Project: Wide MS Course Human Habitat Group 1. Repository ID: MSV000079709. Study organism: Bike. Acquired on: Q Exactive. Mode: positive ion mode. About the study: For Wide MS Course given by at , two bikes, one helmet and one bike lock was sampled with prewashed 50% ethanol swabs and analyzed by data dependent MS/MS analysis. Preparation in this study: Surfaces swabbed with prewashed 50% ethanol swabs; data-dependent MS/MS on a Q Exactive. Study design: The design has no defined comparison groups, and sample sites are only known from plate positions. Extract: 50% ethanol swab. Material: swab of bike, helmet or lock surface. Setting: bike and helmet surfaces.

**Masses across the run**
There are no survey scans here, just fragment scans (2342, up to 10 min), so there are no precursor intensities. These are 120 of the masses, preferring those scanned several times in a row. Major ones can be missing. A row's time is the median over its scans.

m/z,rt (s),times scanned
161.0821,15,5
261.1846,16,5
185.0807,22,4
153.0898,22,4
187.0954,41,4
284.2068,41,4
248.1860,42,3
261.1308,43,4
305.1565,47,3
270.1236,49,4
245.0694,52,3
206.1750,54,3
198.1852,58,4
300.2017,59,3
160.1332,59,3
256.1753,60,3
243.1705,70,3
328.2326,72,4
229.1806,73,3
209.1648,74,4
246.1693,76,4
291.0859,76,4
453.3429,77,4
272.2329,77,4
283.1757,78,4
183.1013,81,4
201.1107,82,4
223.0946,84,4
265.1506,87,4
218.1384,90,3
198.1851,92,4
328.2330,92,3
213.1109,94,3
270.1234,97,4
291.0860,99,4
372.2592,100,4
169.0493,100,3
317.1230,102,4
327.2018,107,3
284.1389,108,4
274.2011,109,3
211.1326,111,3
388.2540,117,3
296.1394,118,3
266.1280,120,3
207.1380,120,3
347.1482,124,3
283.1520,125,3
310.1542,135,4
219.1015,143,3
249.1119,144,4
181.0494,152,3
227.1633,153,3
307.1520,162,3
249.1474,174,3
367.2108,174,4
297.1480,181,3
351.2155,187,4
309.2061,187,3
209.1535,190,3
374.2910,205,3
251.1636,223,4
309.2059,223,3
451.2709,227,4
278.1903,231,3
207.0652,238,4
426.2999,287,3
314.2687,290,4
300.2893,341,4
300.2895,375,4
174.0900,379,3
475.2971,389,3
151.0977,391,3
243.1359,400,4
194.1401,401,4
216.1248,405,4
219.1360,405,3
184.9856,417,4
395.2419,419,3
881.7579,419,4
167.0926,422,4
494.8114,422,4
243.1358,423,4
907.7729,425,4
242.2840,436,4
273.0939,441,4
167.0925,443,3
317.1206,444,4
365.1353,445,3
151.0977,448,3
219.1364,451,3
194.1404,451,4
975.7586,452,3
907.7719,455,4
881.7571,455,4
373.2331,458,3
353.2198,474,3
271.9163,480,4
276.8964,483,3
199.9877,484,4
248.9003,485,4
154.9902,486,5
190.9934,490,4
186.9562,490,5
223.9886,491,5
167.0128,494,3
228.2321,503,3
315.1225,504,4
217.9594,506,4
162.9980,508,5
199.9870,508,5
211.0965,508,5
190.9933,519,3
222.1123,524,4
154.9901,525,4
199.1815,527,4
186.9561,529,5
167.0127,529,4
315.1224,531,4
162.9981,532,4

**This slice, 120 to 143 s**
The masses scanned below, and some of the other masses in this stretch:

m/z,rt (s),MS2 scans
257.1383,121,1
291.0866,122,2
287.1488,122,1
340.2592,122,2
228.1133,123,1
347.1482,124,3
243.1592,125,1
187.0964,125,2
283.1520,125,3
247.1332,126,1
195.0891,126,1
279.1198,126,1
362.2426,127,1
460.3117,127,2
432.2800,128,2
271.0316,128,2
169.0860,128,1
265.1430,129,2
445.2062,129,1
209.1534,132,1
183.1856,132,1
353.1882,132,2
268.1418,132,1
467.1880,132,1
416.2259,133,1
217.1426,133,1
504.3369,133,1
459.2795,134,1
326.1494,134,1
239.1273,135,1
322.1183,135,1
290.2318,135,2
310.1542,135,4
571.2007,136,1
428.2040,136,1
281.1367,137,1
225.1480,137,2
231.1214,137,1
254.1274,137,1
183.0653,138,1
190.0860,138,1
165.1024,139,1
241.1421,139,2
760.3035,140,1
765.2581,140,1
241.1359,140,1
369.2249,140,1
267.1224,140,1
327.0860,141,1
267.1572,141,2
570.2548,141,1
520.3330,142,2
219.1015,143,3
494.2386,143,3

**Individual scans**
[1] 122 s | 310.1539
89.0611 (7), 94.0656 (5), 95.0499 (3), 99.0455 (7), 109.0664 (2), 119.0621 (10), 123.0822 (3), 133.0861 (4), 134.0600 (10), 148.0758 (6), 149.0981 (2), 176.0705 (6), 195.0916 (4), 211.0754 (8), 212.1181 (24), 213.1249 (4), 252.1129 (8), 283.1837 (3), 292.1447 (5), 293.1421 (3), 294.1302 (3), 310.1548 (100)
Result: Ion C18H20N3O2+, likely [M+H]+ of C18H19N3O2; structure open. Estimated probability 0.92.
Peak assignments: 94.0656 C6H8N+; 95.0499 C6H7O+; 134.0600 C8H8NO+ loss of C10H12N2O; 148.0758 C9H10NO+ loss of C9H10N2O; 176.0705 C10H10NO2+ loss of C8H10N2; 195.0916 C13H11N2+ loss of C5H9NO2; 211.0754 C14H11O2+ loss of C4H9N3; 212.1181 C13H14N3+ loss of C5H6O2; 252.1129 C15H14N3O+ loss of C3H6O; 292.1447 C18H18N3O+ loss of H2O; 310.1548 C18H20N3O2+ precursor

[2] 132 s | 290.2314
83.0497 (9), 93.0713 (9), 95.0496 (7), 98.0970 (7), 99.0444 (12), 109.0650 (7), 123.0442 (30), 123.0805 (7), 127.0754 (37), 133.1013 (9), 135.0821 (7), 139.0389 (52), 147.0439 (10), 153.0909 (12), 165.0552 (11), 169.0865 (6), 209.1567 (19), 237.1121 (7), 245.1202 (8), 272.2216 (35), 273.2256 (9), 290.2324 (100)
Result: Tentative composition C15H32NO4+. This scan alone may not settle the call. Estimated probability 0.72.
Peak assignments: 83.0497 C5H7O+; 95.0496 C6H7O+; 98.0970 C6H12N+ loss of C9H20O4; 99.0444 C5H7O2+; 109.0650 C7H9O+; 123.0442 C7H7O2+; 123.0805 C8H11O+; 127.0754 C7H11O2+; 133.1013 C10H13+; 153.0909 C9H13O2+; 272.2216 C15H30NO3+ loss of H2O; 290.2324 C15H32NO4+ precursor

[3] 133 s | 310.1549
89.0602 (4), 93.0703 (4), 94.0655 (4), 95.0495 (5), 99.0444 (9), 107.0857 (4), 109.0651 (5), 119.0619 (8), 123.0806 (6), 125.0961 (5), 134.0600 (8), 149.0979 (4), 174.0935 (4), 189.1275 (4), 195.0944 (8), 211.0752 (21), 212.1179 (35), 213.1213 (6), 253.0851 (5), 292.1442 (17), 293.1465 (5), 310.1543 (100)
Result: Ion C18H20N3O2+, likely [M+H]+ of C18H19N3O2; structure open. Estimated probability 0.94.
Peak assignments: 93.0703 C7H9+; 94.0655 C6H8N+; 95.0495 C6H7O+; 99.0444 C5H7O2+; 107.0857 C8H11+; 109.0651 C7H9O+; 123.0806 C8H11O+ loss of C10H9N3O; 125.0961 C8H13O+ loss of C10H7N3O; 134.0600 C8H8NO+ loss of C10H12N2O; 189.1275 C13H17O+ loss of C5H3N3O; 211.0752 C14H11O2+ loss of C4H9N3; 212.1179 C13H14N3+ loss of C5H6O2; 253.0851 C14H11N3O2+•; 292.1442 C18H18N3O+ loss of H2O; 310.1543 C18H20N3O2+ precursor

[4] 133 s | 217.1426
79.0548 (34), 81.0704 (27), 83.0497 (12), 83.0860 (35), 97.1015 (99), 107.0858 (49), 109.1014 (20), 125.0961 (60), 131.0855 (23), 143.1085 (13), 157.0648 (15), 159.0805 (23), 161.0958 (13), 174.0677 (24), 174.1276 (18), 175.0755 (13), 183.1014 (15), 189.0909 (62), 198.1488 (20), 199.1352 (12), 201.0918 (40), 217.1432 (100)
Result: Ion C11H21O4+, likely [M+H]+ of C11H20O4; structure open. Estimated probability 0.79.
Peak assignments: 79.0548 C6H7+; 81.0704 C6H9+ loss of C5H12O4; 83.0497 C5H7O+ loss of C6H14O3; 83.0860 C6H11+ loss of C5H10O4; 97.1015 C7H13+ loss of C4H8O4; 107.0858 C8H11+; 109.1014 C8H13+ loss of C3H8O4; 125.0961 C8H13O+ loss of C3H8O3; 131.0855 C10H11+; 183.1014 C10H15O3+; 217.1432 C11H21O4+ precursor

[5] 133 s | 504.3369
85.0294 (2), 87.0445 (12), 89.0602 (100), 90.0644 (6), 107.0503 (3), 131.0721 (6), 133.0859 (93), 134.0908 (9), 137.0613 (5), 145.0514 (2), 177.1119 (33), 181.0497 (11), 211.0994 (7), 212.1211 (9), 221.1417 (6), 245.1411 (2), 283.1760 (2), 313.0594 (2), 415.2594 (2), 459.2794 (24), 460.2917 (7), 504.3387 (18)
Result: Tentatively CCOCCOCCOCCOCCOCCOCCOCCOCCOCCOCCO (C22H46O11, [M+NH4]+). Estimated probability 0.62. Likely class: Organooxygen compounds.
Chance of each structure for C22H46O11 [M+NH4]+: CCOCCOCCOCCOCCOCCOCCOCCOCCOCCOCCO (0.62); OCCOCCOCCOCCOCCCCOCCOCCOCCOCCOCCO (0.03); none of these (0.35)
Peak assignments: 87.0445 C4H7O2+; 89.0602 C4H9O2+; 133.0859 C6H13O3+; 177.1119 C8H17O4+; 181.0497 C9H9O4+; 459.2794 C20H43O11+ loss of C2H7N; 504.3387 C22H50NO11+ precursor

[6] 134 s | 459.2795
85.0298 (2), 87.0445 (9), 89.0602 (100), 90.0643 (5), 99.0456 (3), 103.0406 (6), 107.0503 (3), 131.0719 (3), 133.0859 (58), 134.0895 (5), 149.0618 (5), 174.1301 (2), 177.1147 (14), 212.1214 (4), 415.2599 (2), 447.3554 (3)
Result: Ion formula C20H43O11+; adduct and structure open. This ion alone may not settle the call. Estimated probability 0.93.
Peak assignments: 87.0445 C4H7O2+; 89.0602 C4H9O2+; 133.0859 C6H13O3+

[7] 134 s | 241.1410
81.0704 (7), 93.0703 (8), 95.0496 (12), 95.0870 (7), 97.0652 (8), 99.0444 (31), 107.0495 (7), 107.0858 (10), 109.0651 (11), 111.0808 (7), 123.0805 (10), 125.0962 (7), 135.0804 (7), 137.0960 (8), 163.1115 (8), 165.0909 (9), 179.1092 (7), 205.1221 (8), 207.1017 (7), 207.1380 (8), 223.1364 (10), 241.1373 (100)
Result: Ranked ion formulas (unconfirmed): C11H22NaO4+, score 0.09.

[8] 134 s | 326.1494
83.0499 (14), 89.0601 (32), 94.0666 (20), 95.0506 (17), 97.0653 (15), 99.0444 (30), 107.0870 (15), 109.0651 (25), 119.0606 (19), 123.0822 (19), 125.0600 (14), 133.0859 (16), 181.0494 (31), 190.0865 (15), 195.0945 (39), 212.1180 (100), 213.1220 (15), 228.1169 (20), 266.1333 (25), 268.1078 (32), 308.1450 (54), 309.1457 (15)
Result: By mass alone: 133.0859 C6H13O3+, 125.0600 C7H9O2+, 119.0606 C7H7N2+, 109.0651 C7H9O+, 99.0444 C5H7O2+, 97.0653 C6H9O+, 89.0601 C4H9O2+, 83.0499 C5H7O+.

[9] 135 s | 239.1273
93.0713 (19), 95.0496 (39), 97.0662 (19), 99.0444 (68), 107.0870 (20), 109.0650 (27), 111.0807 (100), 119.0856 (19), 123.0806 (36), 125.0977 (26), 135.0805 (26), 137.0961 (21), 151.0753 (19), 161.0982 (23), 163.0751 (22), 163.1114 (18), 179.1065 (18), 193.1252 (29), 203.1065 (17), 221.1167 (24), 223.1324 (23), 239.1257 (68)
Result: Precursor loses H2O to 221.1167, 2 H2O to 203.1065, C2H4O2 to 179.1065. Ranked ion formulas (unconfirmed): C13H19O4+, score 0.88. Top candidate: [M+H]+ of C13H18O4. Assuming C13H19O4+: peaks explained: 221.1167 C13H17O3+, 203.1065 C13H15O2+, 179.1065 C11H15O2+, 163.1114 C11H15O+, 163.0751 C10H11O2+, 151.0753 C9H11O2+, 137.0961 C9H13O+, 135.0805 C9H11O+, 123.0806 C8H11O+, 119.0856 C9H11+, 111.0807 C7H11O+, 109.0650 C7H9O+, 99.0444 C5H7O2+, 95.0496 C6H7O+. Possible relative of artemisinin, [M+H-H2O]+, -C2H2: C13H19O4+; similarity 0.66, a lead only.

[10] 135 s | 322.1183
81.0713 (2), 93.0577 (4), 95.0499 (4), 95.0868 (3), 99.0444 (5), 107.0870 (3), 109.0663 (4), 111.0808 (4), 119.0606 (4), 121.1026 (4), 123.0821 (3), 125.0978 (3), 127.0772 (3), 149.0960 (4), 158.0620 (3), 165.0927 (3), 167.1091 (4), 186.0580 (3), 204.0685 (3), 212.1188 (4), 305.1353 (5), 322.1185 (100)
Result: By mass alone: 149.0960 C10H13O+, 119.0606 C7H7N2+, 111.0808 C7H11O+, 99.0444 C5H7O2+, 95.0499 C6H7O+.

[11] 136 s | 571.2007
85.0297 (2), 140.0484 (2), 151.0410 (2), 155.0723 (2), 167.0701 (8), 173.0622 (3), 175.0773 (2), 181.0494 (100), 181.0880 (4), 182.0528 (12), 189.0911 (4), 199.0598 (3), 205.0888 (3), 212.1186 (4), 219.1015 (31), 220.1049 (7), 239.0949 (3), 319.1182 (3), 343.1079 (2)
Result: Ion C26H35O14+, likely [M+H]+ of C26H34O14; structure open. Estimated probability 0.88.
Peak assignments: 167.0701 C9H11O3+; 181.0494 C9H9O4+; 219.1015 C13H15O3+

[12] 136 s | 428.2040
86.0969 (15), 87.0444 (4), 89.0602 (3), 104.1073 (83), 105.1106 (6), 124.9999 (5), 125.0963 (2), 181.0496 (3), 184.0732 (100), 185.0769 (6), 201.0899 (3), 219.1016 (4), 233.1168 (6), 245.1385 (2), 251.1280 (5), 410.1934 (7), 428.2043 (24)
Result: Probably LPC 9:1;O2, C17H34NO9P, as [M+H]+. Estimated probability 0.76.
Peak assignments: 86.0969 C5H12N+; 104.1073 C5H14NO+; 124.9999 C2H6O4P+; 184.0732 C5H15NO4P+; 233.1168 C14H17O3+; 251.1280 C14H19O4+; 410.1934 C17H33NO8P+ loss of H2O; 428.2043 C17H35NO9P+ precursor

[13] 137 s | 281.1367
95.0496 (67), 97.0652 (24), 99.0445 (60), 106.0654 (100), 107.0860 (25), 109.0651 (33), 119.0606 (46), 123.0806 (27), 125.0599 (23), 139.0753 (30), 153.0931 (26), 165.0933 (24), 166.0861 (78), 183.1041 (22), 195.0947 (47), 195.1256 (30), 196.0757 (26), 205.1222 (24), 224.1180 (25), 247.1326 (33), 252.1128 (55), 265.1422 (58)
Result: By mass alone: 125.0599 C7H9O2+, 123.0806 C8H11O+, 119.0606 C7H7N2+, 109.0651 C7H9O+, 107.0860 C8H11+, 106.0654 C7H8N+, 99.0445 C5H7O2+, 97.0652 C6H9O+, 95.0496 C6H7O+.

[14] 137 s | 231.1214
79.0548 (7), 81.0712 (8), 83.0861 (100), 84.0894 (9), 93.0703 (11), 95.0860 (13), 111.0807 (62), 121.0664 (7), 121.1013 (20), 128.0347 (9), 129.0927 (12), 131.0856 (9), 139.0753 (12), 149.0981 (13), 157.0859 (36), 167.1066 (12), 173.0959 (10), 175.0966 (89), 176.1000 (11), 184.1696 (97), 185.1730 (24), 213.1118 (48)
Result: Precursor loses H2O to 213.1118, CH2O2 + H2O to 167.1066. By mass alone: 157.0859 C8H13O3+, 131.0856 C10H11+, 111.0807 C7H11O+, 95.0860 C7H11+, 93.0703 C7H9+, 83.0861 C6H11+, 79.0548 C6H7+.

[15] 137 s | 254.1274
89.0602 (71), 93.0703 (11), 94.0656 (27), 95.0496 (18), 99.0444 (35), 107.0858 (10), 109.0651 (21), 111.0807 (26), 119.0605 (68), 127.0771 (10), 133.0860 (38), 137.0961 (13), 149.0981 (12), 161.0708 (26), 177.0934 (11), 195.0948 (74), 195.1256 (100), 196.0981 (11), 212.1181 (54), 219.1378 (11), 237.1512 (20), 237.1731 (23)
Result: Precursor loses C2H2O to 212.1181. By mass alone: 137.0961 C9H13O+, 133.0860 C6H13O3+, 119.0605 C7H7N2+, 111.0807 C7H11O+, 109.0651 C7H9O+, 107.0858 C8H11+, 95.0496 C6H7O+, 94.0656 C6H8N+, 93.0703 C7H9+, 89.0602 C4H9O2+.

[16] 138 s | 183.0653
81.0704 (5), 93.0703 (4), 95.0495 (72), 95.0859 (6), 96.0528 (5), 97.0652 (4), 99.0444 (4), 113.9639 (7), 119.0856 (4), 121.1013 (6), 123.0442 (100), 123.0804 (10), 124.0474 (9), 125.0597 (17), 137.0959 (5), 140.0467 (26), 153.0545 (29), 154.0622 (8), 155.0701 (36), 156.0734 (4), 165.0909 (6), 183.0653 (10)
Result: Ion C9H11O4+, likely [M+H]+ of C9H10O4; structure open. Estimated probability 0.98.
Chance of each structure for C9H10O4 [M+H]+: Syringaldehyde, COc1cc(C=O)cc(OC)c1O (0.29); 5-hydroxy-2,4-dimethoxybenzaldehyde, COc1cc(OC)c(C=O)cc1O (0.03); 4-hydroxy-2,5-dimethoxybenzaldehyde, COc1cc(C=O)c(OC)cc1O (0.03); none of these (0.65)
Peak assignments: 81.0704 C6H9+ loss of C3H2O4; 95.0495 C6H7O+ loss of C3H4O3; 95.0859 C7H11+ loss of C2O4; 123.0442 C7H7O2+ loss of C2H4O2; 125.0597 C7H9O2+ loss of C2H2O2; 140.0467 C7H8O3+•; 153.0545 C8H9O3+ loss of CH2O; 155.0701 C8H11O3+ loss of CO; 183.0653 C9H11O4+ precursor

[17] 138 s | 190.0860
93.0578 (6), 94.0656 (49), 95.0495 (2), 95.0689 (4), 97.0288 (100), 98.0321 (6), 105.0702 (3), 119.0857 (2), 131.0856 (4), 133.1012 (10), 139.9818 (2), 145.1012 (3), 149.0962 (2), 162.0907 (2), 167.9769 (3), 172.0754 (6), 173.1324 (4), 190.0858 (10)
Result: Ion C11H12NO2+, likely [M+H]+ of C11H11NO2; structure open. Estimated probability 0.75.
Peak assignments: 94.0656 C6H8N+ loss of C5H4O2; 97.0288 C5H5O2+ loss of C6H7N; 131.0856 C10H11+ loss of CHNO2; 172.0754 C11H10NO+ loss of H2O; 190.0858 C11H12NO2+ precursor

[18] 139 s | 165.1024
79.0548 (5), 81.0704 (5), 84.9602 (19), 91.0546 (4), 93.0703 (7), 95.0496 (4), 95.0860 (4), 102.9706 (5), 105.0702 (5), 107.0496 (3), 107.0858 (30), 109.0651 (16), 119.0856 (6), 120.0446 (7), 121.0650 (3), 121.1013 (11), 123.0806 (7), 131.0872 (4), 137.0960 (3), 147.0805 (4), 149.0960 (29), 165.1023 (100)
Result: Ion C9H13N2O+, likely [M+H]+ of C9H12N2O; structure open. Estimated probability 0.78.
Chance of each structure for C9H12N2O [M+H]+: Fenuron, CN(C)C(=O)Nc1ccccc1 (0.14); none of these (0.86)
Peak assignments: 79.0548 C6H7+ loss of C3H6N2O; 81.0704 C6H9+ loss of C3H4N2O; 91.0546 C7H7+ loss of C2H6N2O; 93.0703 C7H9+ loss of C2H4N2O; 95.0496 C6H7O+ loss of C3H6N2; 95.0860 C7H11+ loss of C2H2N2O; 105.0702 C8H9+ loss of CH4N2O; 107.0496 C7H7O+ loss of C2H6N2; 107.0858 C8H11+ loss of CH2N2O; 109.0651 C7H9O+ loss of C2H4N2; 120.0446 C7H6NO+ loss of C2H7N; 121.0650 C8H9O+ loss of CH4N2; 123.0806 C8H11O+ loss of CH2N2; 165.1023 C9H13N2O+ precursor

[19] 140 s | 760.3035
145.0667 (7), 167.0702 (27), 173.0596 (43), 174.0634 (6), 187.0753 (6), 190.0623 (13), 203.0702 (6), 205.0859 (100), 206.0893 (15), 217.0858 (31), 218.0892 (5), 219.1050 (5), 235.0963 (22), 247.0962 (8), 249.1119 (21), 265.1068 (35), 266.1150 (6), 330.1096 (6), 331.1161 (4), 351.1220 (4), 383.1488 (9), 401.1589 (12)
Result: Putatively Eleutheroside E (C34H46O18, [M+NH4]+): C(O)C1OC(Oc2c(OC)cc(C3OCC4C(c5cc(OC)c(OC6OC(CO)C(O)C(O)C6O)c(OC)c5)OCC34)cc2OC)C(O)C(O)C1O Regioisomers cannot be ruled out by MS2.
Peak assignments: 167.0702 C9H11O3+; 173.0596 C11H9O2+; 187.0753 C12H11O2+; 190.0623 C11H10O3+•; 203.0702 C12H11O3+; 205.0859 C12H13O3+; 217.0858 C13H13O3+; 235.0963 C13H15O4+; 247.0962 C14H15O4+; 265.1068 C14H17O5+; 351.1220 C21H19O5+; 383.1488 C22H23O6+; 401.1589 C22H25O7+

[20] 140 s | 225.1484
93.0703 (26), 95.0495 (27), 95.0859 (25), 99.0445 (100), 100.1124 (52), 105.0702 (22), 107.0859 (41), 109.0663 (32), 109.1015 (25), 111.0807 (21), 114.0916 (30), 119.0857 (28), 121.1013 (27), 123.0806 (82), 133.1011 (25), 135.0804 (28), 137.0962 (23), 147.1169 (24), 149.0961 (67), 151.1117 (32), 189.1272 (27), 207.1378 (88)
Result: Ion C13H21O3+, likely [M+H]+ of C13H20O3; structure open. Estimated probability 0.95.
Peak assignments: 93.0703 C7H9+ loss of C6H12O3; 95.0495 C6H7O+ loss of C7H14O2; 95.0859 C7H11+ loss of C6H10O3; 99.0445 C5H7O2+ loss of C8H14O; 105.0702 C8H9+ loss of C5H12O3; 107.0859 C8H11+ loss of C5H10O3; 109.1015 C8H13+ loss of C5H8O3; 111.0807 C7H11O+ loss of C6H10O2; 119.0857 C9H11+ loss of C4H10O3; 123.0806 C8H11O+ loss of C5H10O2; 133.1011 C10H13+ loss of C3H8O3; 135.0804 C9H11O+ loss of C4H10O2; 137.0962 C9H13O+ loss of C4H8O2; 147.1169 C11H15+ loss of C2H6O3; 149.0961 C10H13O+ loss of C3H8O2; 151.1117 C10H15O+ loss of C3H6O2; 189.1272 C13H17O+ loss of 2 H2O; 207.1378 C13H19O2+ loss of H2O

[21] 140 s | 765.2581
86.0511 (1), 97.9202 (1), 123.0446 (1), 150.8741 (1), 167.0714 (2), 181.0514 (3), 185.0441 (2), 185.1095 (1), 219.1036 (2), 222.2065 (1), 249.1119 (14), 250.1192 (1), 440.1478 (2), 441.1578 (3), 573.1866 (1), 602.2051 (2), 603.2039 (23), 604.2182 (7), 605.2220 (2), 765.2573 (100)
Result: Comes out with scan 19, and together they fit one molecule, C34H46O18, as [M+NH4]+ there and [M+Na]+ here. [M+Na]+ of C34H46O18; probably Eleutheroside E, COc1cc(C2OCC3C(c4cc(OC)c(OC5OC(CO)C(O)C(O)C5O)c(OC)c4)OCC23)cc(OC)c1OC1OC(CO)C(O)C(O)C1O or a near isomer. Estimated probability 0.82. Likely class: Lignan glycosides.
Peak assignments: 123.0446 C7H7O2+; 167.0714 C9H11O3+; 185.0441 C8H9O5+; 249.1119 C14H17O4+; 441.1578 C15H30NaO13+; 603.2039 C28H36NaO13+ loss of C6H10O5; 765.2573 C34H46NaO18+ precursor

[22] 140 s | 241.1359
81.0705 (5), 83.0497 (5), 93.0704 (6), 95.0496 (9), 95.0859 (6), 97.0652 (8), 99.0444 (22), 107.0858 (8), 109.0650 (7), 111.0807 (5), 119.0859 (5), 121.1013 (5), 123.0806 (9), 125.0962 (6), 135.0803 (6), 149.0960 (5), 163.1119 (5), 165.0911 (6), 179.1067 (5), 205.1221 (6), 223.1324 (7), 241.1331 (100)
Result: By mass alone: 163.1119 C11H15O+, 149.0960 C10H13O+, 135.0803 C9H11O+, 125.0962 C8H13O+, 123.0806 C8H11O+, 119.0859 C9H11+, 111.0807 C7H11O+, 109.0650 C7H9O+, 107.0858 C8H11+, 97.0652 C6H9O+, 95.0859 C7H11+, 95.0496 C6H7O+, 93.0704 C7H9+, 83.0497 C5H7O+, 81.0705 C6H9+.

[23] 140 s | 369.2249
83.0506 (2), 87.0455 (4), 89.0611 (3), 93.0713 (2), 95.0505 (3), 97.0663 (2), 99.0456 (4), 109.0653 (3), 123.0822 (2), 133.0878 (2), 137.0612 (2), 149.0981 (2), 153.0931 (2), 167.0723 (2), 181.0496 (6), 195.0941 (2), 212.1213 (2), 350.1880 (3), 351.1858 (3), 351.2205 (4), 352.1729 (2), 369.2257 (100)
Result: By mass alone: 109.0653 C7H9O+.

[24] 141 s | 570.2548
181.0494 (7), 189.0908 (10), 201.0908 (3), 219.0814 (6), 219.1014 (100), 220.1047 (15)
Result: [M+NH4]+ of C27H36O12; a weak lead is 5'-Methoxyisolariciresinol 3alpha-O-beta-glucopyranoside, COc1cc2c(cc1O)C(c1cc(OC)c(O)c(OC)c1)C(COC1OC(CO)C(O)C(O)C1O)C(CO)C2 or something close to it. Estimated probability 0.53. Likely class: Lignan glycosides.
Chance of each structure for C27H36O12 [M+NH4]+: 5'-Methoxyisolariciresinol 3alpha-O-beta-glucopyranoside, COc1cc2c(cc1O)C(c1cc(OC)c(O)c(OC)c1)C(COC1OC(CO)C(O)C(O)C1O)C(CO)C2 (0.18); Lyoniside, COc1cc(C2c3c(cc(OC)c(O)c3OC)CC(CO)C2COC2OCC(O)C(O)C2O)cc(OC)c1O (0.13); none of these (0.69)
Peak assignments: 181.0494 C9H9O4+; 189.0908 C12H13O2+; 219.0814 C16H11O+; 219.1014 C13H15O3+

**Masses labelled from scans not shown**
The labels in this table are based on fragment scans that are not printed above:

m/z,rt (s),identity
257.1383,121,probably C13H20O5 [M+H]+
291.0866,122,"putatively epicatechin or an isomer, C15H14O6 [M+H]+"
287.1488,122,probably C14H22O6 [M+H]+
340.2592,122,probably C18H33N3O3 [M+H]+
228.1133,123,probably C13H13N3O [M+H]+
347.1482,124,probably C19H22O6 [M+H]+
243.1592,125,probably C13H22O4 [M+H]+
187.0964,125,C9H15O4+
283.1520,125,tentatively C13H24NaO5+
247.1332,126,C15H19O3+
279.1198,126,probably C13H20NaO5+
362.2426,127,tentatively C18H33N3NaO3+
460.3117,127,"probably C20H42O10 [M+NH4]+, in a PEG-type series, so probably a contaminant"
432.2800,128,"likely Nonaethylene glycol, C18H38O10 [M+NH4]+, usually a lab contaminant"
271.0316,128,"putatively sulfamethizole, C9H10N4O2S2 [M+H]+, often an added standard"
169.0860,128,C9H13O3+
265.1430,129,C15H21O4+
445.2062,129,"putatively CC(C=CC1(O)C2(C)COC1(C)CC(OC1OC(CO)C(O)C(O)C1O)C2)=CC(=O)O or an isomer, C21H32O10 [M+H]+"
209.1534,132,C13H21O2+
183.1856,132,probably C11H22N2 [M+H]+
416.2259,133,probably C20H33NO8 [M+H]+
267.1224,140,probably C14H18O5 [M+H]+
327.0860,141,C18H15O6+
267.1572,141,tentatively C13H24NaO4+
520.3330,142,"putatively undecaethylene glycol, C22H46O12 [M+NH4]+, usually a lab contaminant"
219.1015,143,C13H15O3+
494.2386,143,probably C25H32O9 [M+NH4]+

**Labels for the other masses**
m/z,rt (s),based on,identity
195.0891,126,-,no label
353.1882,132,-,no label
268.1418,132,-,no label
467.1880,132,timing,probably [M+Na]+ of the molecule that gives 445.2062 (C21H32O10)
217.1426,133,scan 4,probably C11H20O4 [M+H]+
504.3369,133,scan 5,"tentatively CCOCCOCCOCCOCCOCCOCCOCCOCCOCCOCCO, C22H46O11 [M+NH4]+, usually a lab contaminant"
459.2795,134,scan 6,probably C20H43O11+
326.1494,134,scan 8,no label
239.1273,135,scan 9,no label
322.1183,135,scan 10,no label
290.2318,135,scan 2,tentatively C15H32NO4+
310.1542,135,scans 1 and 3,probably C18H19N3O2 [M+H]+
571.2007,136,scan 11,probably C26H34O14 [M+H]+
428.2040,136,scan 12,"likely LPC 9:1;O2, C17H34NO9P [M+H]+"
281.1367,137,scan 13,no label
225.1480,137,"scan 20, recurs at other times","probably C13H20O3 [M+H]+ (perhaps background, or a peak's tail)"
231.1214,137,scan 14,no label
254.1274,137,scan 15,no label
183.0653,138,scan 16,probably C9H10O4 [M+H]+
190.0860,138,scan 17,probably C11H11NO2 [M+H]+
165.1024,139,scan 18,probably C9H12N2O [M+H]+
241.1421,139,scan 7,no label
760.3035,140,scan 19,"putatively Eleutheroside E or an isomer, C34H46O18 [M+NH4]+"
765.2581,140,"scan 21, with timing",probably [M+Na]+ of the molecule that gives 760.3035 (putatively Eleutheroside E or an isomer)
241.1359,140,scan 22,no label
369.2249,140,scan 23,no label
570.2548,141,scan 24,"tentatively 5'-Methoxyisolariciresinol 3alpha-O-beta-glucopyranoside or an isomer, C27H36O12 [M+NH4]+"

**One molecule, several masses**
- At 129 s, 2 masses probably come from one molecule, putatively CC(C=CC1(O)C2(C)COC1(C)CC(OC1OC(CO)C(O)C(O)C1O)C2)=CC(=O)O or an isomer (C21H32O10): 445.2062 [M+H]+ and 467.1880 [M+Na]+.
- At 140 s, 2 masses probably come from one molecule, putatively Eleutheroside E or an isomer (C34H46O18): 760.3035 [M+NH4]+ and 765.2581 [M+Na]+.